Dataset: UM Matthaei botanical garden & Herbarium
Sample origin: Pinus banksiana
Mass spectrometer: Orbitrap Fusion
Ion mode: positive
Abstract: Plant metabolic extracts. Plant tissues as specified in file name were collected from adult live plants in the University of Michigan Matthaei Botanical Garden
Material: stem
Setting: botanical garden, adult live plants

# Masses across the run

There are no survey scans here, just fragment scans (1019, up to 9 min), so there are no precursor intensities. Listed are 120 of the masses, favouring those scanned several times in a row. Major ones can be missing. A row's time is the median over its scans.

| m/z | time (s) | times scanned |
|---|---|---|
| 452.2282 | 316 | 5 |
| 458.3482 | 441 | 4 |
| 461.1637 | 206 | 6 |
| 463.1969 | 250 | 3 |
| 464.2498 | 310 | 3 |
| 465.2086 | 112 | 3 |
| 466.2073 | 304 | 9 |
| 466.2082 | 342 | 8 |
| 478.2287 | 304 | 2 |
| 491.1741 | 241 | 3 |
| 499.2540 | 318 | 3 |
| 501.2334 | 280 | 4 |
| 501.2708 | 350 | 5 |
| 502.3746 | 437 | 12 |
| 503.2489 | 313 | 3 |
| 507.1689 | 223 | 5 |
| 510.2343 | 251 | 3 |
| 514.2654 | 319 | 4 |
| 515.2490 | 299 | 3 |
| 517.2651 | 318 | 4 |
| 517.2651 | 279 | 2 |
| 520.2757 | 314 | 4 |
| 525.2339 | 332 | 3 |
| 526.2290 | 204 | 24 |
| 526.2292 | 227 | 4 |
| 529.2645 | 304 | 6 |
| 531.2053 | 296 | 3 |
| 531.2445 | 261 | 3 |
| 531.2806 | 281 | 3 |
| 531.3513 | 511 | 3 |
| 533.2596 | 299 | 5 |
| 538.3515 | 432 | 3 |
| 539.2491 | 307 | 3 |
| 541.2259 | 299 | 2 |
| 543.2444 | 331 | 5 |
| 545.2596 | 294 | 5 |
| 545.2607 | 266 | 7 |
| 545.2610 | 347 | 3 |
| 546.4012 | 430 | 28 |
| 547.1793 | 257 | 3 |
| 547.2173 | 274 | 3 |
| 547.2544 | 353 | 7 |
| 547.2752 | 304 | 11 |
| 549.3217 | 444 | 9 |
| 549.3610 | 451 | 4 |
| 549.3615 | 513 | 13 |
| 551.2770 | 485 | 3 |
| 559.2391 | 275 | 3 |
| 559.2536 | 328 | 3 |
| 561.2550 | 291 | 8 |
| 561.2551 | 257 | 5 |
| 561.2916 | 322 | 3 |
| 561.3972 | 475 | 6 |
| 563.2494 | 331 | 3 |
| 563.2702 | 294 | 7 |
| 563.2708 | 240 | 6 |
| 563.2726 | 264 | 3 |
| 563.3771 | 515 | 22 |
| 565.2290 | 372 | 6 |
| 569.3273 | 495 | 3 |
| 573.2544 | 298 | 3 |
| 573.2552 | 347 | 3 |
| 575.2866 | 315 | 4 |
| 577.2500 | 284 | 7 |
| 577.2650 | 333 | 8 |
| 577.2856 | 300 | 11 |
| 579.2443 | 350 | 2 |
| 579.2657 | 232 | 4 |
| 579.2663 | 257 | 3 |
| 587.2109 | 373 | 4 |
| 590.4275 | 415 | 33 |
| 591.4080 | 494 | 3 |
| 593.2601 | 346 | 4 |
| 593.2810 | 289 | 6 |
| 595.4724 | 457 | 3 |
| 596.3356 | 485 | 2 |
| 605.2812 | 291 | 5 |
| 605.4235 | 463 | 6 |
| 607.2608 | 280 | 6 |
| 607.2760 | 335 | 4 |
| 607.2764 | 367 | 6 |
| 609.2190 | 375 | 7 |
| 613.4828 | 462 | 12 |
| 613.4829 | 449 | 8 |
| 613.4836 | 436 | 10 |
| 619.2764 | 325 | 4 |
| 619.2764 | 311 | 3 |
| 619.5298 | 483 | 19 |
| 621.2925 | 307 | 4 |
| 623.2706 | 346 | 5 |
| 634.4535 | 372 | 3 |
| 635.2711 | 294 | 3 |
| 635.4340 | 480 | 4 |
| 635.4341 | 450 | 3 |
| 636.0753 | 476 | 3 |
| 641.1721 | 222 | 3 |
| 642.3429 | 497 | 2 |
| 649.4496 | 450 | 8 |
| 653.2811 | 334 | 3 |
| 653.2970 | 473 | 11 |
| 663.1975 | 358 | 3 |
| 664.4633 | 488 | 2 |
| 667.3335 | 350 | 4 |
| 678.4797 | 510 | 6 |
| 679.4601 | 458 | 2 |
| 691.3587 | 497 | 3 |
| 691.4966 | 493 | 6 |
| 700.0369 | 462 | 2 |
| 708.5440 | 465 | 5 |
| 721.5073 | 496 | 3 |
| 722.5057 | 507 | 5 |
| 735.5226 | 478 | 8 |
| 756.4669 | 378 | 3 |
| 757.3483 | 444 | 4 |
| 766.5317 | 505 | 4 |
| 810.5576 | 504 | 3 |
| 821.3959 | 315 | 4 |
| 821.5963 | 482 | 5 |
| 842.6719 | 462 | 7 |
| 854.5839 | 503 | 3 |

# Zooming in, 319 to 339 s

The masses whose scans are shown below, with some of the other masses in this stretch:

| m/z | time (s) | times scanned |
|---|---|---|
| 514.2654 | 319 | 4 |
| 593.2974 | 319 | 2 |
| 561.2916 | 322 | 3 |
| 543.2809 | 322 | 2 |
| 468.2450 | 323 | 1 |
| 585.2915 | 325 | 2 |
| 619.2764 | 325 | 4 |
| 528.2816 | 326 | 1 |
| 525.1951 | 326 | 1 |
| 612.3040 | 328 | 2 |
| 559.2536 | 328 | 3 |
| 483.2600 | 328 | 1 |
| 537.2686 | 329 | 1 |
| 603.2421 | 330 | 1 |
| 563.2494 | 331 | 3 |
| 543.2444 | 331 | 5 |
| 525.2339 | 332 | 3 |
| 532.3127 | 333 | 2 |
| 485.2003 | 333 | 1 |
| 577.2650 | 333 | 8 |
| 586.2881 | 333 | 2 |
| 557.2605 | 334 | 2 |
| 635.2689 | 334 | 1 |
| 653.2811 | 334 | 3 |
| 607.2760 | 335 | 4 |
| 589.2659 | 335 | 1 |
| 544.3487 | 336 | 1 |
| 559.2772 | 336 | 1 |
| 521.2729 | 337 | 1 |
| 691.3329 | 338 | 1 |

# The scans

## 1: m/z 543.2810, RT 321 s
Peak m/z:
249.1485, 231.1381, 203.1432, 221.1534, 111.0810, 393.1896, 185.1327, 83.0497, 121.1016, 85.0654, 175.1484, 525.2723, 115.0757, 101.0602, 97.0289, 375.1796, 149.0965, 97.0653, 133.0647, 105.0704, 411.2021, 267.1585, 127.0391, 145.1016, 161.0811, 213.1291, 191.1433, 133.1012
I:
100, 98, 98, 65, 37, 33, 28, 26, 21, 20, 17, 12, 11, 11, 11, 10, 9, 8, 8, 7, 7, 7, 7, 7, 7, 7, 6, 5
Assigned ions: 249.1485 C15H21O3+, 231.1381 C15H19O2+, 221.1534 C14H21O2+, 203.1432 C14H19O+. The ion is C27H43O11+.

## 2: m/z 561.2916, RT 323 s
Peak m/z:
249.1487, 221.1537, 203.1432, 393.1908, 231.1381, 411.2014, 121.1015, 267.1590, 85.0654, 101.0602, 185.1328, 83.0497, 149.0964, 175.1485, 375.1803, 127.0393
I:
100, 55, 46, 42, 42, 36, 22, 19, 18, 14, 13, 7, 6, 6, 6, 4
Fragment formulas: 249.1487 C15H21O3+, 221.1537 C14H21O2+, 203.1432 C14H19O+. Ion C27H45O12+, likely [M+H]+ of C27H44O12; structure open.

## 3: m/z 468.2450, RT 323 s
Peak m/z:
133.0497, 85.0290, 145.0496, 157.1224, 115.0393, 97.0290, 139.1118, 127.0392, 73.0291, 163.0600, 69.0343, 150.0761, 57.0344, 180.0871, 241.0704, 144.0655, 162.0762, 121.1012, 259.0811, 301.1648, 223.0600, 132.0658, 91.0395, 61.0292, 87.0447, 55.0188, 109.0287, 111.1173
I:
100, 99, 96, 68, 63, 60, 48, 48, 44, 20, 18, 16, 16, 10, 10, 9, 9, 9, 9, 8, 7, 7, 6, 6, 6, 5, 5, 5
Fragments: 145.0496 C6H9O4+, 133.0497 C5H9O4+, 85.0290 C4H5O2+. Ion C20H38NO11+, likely [M+NH4]+ of C20H34O11; structure open.

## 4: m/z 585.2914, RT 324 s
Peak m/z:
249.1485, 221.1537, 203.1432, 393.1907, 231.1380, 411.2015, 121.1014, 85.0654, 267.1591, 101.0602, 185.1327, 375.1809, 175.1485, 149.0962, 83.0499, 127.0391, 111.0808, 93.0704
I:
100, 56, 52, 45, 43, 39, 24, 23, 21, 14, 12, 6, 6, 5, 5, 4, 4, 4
Fragments: 393.1907 C21H29O7+, 249.1485 C15H21O3+, 221.1537 C14H21O2+, 203.1432 C14H19O+. Tentative composition C29H45O12+.

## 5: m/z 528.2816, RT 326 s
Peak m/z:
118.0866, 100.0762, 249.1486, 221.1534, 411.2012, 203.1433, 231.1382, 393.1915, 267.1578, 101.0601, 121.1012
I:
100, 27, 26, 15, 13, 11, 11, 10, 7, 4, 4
Tentative composition C26H42NO10+. A better scan would help confirm this.

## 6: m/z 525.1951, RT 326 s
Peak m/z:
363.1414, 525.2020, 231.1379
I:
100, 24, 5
Fragment formulas: 363.1414 C17H24NaO7+, 231.1379 C15H19O2+. Tentative composition C23H34NaO12+.

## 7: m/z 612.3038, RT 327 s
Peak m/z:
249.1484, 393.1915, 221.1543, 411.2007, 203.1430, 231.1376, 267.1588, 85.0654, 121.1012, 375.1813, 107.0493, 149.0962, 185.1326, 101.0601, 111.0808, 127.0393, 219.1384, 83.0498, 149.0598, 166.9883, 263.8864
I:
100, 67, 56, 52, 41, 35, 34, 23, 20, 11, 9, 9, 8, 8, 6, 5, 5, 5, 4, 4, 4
Tentative composition C30H46NO12+. A better scan would help confirm this.
Possible structures for C30H42O12 [M+NH4]+ (probability):
- CCCCOC(c1ccc(O)c(OC)c1)C1COC(c2ccc(O)c(OC)c2)C1COC1OC(CO)C(O)C(O)C1O, p=0.15
- none of these, p=0.85

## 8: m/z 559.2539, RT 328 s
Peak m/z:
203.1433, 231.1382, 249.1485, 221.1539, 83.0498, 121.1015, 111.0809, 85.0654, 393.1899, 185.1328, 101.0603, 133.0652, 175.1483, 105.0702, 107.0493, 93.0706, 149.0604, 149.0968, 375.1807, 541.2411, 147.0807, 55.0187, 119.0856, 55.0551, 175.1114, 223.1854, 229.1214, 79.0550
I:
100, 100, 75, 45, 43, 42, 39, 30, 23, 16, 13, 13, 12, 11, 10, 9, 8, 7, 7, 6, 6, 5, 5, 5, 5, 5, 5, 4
Assigned product ions: 249.1485 C15H21O3+, 231.1382 C15H19O2+, 221.1539 C14H21O2+, 203.1433 C14H19O+. The ion is C30H39O10+.

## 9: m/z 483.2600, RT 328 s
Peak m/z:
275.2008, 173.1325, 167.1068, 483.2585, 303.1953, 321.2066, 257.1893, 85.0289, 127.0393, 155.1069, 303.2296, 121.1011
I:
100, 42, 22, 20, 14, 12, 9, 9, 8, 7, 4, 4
Tentative formulas, best first: C25H39O9+, score 0.56; C26H35N4O5+, score 0.09. Under C25H39O9+: assigned product ions: 321.2066 C19H29O4+, 303.1953 C19H27O3+, 275.2008 C18H27O2+, 257.1893 C18H25O+, 173.1325 C13H17+, 167.1068 C10H15O2+. Losses from the precursor: C6H10O5 to 321.2066, C6H12O6 to 303.1953.

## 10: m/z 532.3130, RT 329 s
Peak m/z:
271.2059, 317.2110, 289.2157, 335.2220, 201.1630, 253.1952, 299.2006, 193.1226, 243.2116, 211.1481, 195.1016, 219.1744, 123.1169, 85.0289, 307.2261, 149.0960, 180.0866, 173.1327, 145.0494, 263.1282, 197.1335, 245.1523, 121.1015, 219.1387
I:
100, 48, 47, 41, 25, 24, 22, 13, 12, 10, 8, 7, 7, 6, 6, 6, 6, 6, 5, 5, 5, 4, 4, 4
Peaks explained: 289.2157 C19H29O2+, 271.2059 C19H27O+. Tentatively CC1(CCOC2OC(CO)C(O)C(O)C2O)CCC23OC2(C1)C(O)CC1C(C)(C(=O)O)CCCC13C or a related isomer (C26H42O10, [M+NH4]+).
Possible structures for C26H42O10 [M+NH4]+ (probability):
- CC1(CCOC2OC(CO)C(O)C(O)C2O)CCC23OC2(C1)C(O)CC1C(C)(C(=O)O)CCCC13C, p=0.13
- CC1(CCOC2OC(CO)C(O)C(O)C2O)CCC2(O)C(CC(=O)C3C(C)(C(=O)O)CCCC32C)C1, p=0.07
- CC12CCC3C(CC(O)C4C(C)(C(=O)O)CCCC34C)(C1)OC2COC1OC(CO)C(O)C(O)C1O, p=0.06
- none of these, p=0.74

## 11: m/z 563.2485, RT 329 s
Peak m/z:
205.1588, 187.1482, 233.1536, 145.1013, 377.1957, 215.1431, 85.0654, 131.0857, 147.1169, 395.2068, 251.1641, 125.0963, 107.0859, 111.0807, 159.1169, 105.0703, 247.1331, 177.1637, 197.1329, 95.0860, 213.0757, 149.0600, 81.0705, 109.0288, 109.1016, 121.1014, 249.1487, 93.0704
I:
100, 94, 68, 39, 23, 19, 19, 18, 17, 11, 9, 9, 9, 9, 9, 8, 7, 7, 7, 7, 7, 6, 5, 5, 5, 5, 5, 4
Fragment formulas: 205.1588 C14H21O+, 187.1482 C14H19+. The ion is C29H39O11+.

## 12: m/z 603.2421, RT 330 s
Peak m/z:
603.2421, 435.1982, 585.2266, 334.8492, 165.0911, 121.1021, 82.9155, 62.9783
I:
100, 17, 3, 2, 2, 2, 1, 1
Assigned ions: 435.1982 C21H32NaO8+, 165.0911 C10H13O2+, 121.1021 C9H13+. Tentative composition C29H40NaO12+.

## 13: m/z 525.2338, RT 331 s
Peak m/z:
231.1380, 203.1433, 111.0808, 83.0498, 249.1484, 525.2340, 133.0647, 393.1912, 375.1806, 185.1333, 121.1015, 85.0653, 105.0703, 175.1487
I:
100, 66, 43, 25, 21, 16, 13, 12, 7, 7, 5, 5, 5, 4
The ion is C26H37O11+.

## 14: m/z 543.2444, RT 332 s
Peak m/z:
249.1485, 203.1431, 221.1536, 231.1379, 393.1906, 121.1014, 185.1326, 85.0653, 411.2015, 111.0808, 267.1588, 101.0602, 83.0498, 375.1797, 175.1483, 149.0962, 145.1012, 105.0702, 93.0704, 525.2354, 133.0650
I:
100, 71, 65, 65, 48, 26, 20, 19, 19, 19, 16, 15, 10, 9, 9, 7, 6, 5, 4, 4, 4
Fragment formulas: 249.1485 C15H21O3+, 203.1431 C14H19O+. The ion is C26H39O12+.

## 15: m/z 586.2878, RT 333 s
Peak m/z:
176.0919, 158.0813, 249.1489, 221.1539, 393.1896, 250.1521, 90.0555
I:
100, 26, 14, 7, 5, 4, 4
Tentative composition C28H44NO12+. A better scan would help confirm this.

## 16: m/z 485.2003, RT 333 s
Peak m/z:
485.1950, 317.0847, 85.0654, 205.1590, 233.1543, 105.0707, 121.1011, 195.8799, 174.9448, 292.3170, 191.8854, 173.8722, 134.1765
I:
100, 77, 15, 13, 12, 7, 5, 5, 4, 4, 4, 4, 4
Tentative formulas, best first: C21H34NaO11+, score 0.10; C27H33O6S+, score 0.08. Fragments with one fitting formula: 121.1011 C9H13+, 105.0707 C8H9+, 85.0654 C5H9O+.

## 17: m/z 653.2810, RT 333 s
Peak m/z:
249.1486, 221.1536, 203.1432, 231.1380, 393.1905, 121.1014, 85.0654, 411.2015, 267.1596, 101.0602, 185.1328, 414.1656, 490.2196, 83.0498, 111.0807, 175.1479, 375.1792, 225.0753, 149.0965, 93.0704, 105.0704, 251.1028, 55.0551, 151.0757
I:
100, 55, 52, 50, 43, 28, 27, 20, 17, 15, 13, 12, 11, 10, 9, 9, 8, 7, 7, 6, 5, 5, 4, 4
Ion C32H45O14+, likely [M+H]+ of C32H44O14; structure open. Likely class: Prenol lipids.

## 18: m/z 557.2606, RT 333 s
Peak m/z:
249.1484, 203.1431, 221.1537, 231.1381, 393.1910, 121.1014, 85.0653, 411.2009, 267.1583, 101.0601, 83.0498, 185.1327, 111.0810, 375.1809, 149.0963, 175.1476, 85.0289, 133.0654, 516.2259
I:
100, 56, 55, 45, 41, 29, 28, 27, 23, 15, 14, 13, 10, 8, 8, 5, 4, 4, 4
Assigned product ions: 249.1484 C15H21O3+, 221.1537 C14H21O2+, 203.1431 C14H19O+. The ion is C27H41O12+.

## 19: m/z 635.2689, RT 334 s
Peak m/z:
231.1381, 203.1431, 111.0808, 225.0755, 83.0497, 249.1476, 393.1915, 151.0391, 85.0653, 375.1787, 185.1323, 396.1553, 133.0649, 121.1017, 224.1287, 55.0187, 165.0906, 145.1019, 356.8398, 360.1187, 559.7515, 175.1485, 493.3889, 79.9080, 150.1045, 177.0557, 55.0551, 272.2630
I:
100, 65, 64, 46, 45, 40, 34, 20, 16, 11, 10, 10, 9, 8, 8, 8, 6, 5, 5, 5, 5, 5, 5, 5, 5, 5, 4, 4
Elutes with scan 17, and together they fit one molecule, C32H44O14, as [M+H]+ there and [M+H-H2O]+ here. That would make the ion C32H43O13+.

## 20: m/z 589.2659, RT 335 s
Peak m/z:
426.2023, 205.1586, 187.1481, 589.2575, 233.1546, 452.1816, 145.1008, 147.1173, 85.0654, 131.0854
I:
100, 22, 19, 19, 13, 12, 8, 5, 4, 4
Ion C32H37N4O7+, likely [M+H]+ of C32H36N4O7; structure open. A better scan would help confirm this.

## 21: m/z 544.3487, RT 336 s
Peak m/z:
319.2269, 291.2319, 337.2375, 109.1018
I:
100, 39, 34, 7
Tentative formulas, best first: C28H50NO9+, score 0.77; C29H54NO4S2+, score 0.08. Under C28H50NO9+: fragments: 337.2375 C20H33O4+, 319.2269 C20H31O3+, 291.2319 C19H31O2+, 109.1018 C8H13+.

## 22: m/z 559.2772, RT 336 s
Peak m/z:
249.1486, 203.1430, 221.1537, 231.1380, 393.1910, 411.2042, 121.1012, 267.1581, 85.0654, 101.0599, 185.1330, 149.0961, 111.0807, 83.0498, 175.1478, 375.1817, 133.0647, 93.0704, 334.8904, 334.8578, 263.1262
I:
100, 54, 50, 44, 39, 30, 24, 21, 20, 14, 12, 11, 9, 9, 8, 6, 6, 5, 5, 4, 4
Assigned product ions: 249.1486 C15H21O3+, 221.1537 C14H21O2+, 203.1430 C14H19O+. The ion is C27H43O12+.

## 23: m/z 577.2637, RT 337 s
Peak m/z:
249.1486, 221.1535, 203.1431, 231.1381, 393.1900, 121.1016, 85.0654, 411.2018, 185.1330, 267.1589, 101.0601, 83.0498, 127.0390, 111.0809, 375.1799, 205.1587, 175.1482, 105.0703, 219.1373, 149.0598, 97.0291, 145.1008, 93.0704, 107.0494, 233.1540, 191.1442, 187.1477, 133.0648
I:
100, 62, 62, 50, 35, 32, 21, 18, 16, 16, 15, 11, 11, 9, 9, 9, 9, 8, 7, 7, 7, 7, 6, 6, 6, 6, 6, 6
Peaks explained: 249.1486 C15H21O3+, 221.1535 C14H21O2+. Ion C30H41O11+, likely [M+H]+ of C30H40O11; structure open.

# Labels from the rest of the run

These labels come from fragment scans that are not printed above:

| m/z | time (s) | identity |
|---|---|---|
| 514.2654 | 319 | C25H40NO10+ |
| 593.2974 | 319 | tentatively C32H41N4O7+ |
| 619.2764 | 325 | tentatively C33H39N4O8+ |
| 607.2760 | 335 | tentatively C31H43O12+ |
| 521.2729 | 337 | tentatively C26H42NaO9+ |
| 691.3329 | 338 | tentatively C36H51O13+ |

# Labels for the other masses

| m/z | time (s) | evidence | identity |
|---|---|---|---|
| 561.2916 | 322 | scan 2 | probably C27H44O12 [M+H]+ |
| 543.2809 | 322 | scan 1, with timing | probably [M+H-H2O]+ of the molecule that gives 561.2916 (C27H44O12) |
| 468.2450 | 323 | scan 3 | probably C20H34O11 [M+NH4]+ |
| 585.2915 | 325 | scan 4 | tentatively C29H45O12+ |
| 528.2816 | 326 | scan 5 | tentatively C26H42NO10+ |
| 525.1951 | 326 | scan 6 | tentatively C23H34NaO12+ |
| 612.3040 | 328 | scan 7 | tentatively C30H46NO12+ |
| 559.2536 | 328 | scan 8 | C30H39O10+ |
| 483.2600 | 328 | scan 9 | unlabelled |
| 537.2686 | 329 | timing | probably [M+Na]+ of the molecule that gives 532.3127 (C26H42O10) |
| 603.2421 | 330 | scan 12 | tentatively C29H40NaO12+ |
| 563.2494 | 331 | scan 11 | C29H39O11+ |
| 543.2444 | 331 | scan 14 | C26H39O12+ |
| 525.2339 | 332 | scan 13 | C26H37O11+ |
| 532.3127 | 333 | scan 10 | tentatively CC1(CCOC2OC(CO)C(O)C(O)C2O)CCC23OC2(C1)C(O)CC1C(C)(C(=O)O)CCCC13C or an isomer, C26H42O10 [M+NH4]+ |
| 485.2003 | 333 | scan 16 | unlabelled |
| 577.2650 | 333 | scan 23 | probably C30H40O11 [M+H]+ |
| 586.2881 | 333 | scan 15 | tentatively C28H44NO12+ |
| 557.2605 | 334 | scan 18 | C27H41O12+ |
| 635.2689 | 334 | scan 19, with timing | probably [M+H-H2O]+ of the molecule that gives 653.2811 (C32H44O14) |
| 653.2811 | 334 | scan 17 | probably C32H44O14 [M+H]+ |
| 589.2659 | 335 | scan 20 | probably C32H36N4O7 [M+H]+ |
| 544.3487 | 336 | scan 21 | unlabelled |
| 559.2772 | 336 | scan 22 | C27H43O12+ |

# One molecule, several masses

- At 322 s, 2 masses probably come from one molecule, C27H44O12: 561.2916 [M+H]+ and 543.2809 [M+H-H2O]+.
- At 333 s, 2 masses probably come from one molecule, tentatively CC1(CCOC2OC(CO)C(O)C(O)C2O)CCC23OC2(C1)C(O)CC1C(C)(C(=O)O)CCCC13C or an isomer (C26H42O10): 532.3127 [M+NH4]+ and 537.2686 [M+Na]+.
- At 334 s, 2 masses probably come from one molecule, C32H44O14: 653.2811 [M+H]+ and 635.2689 [M+H-H2O]+.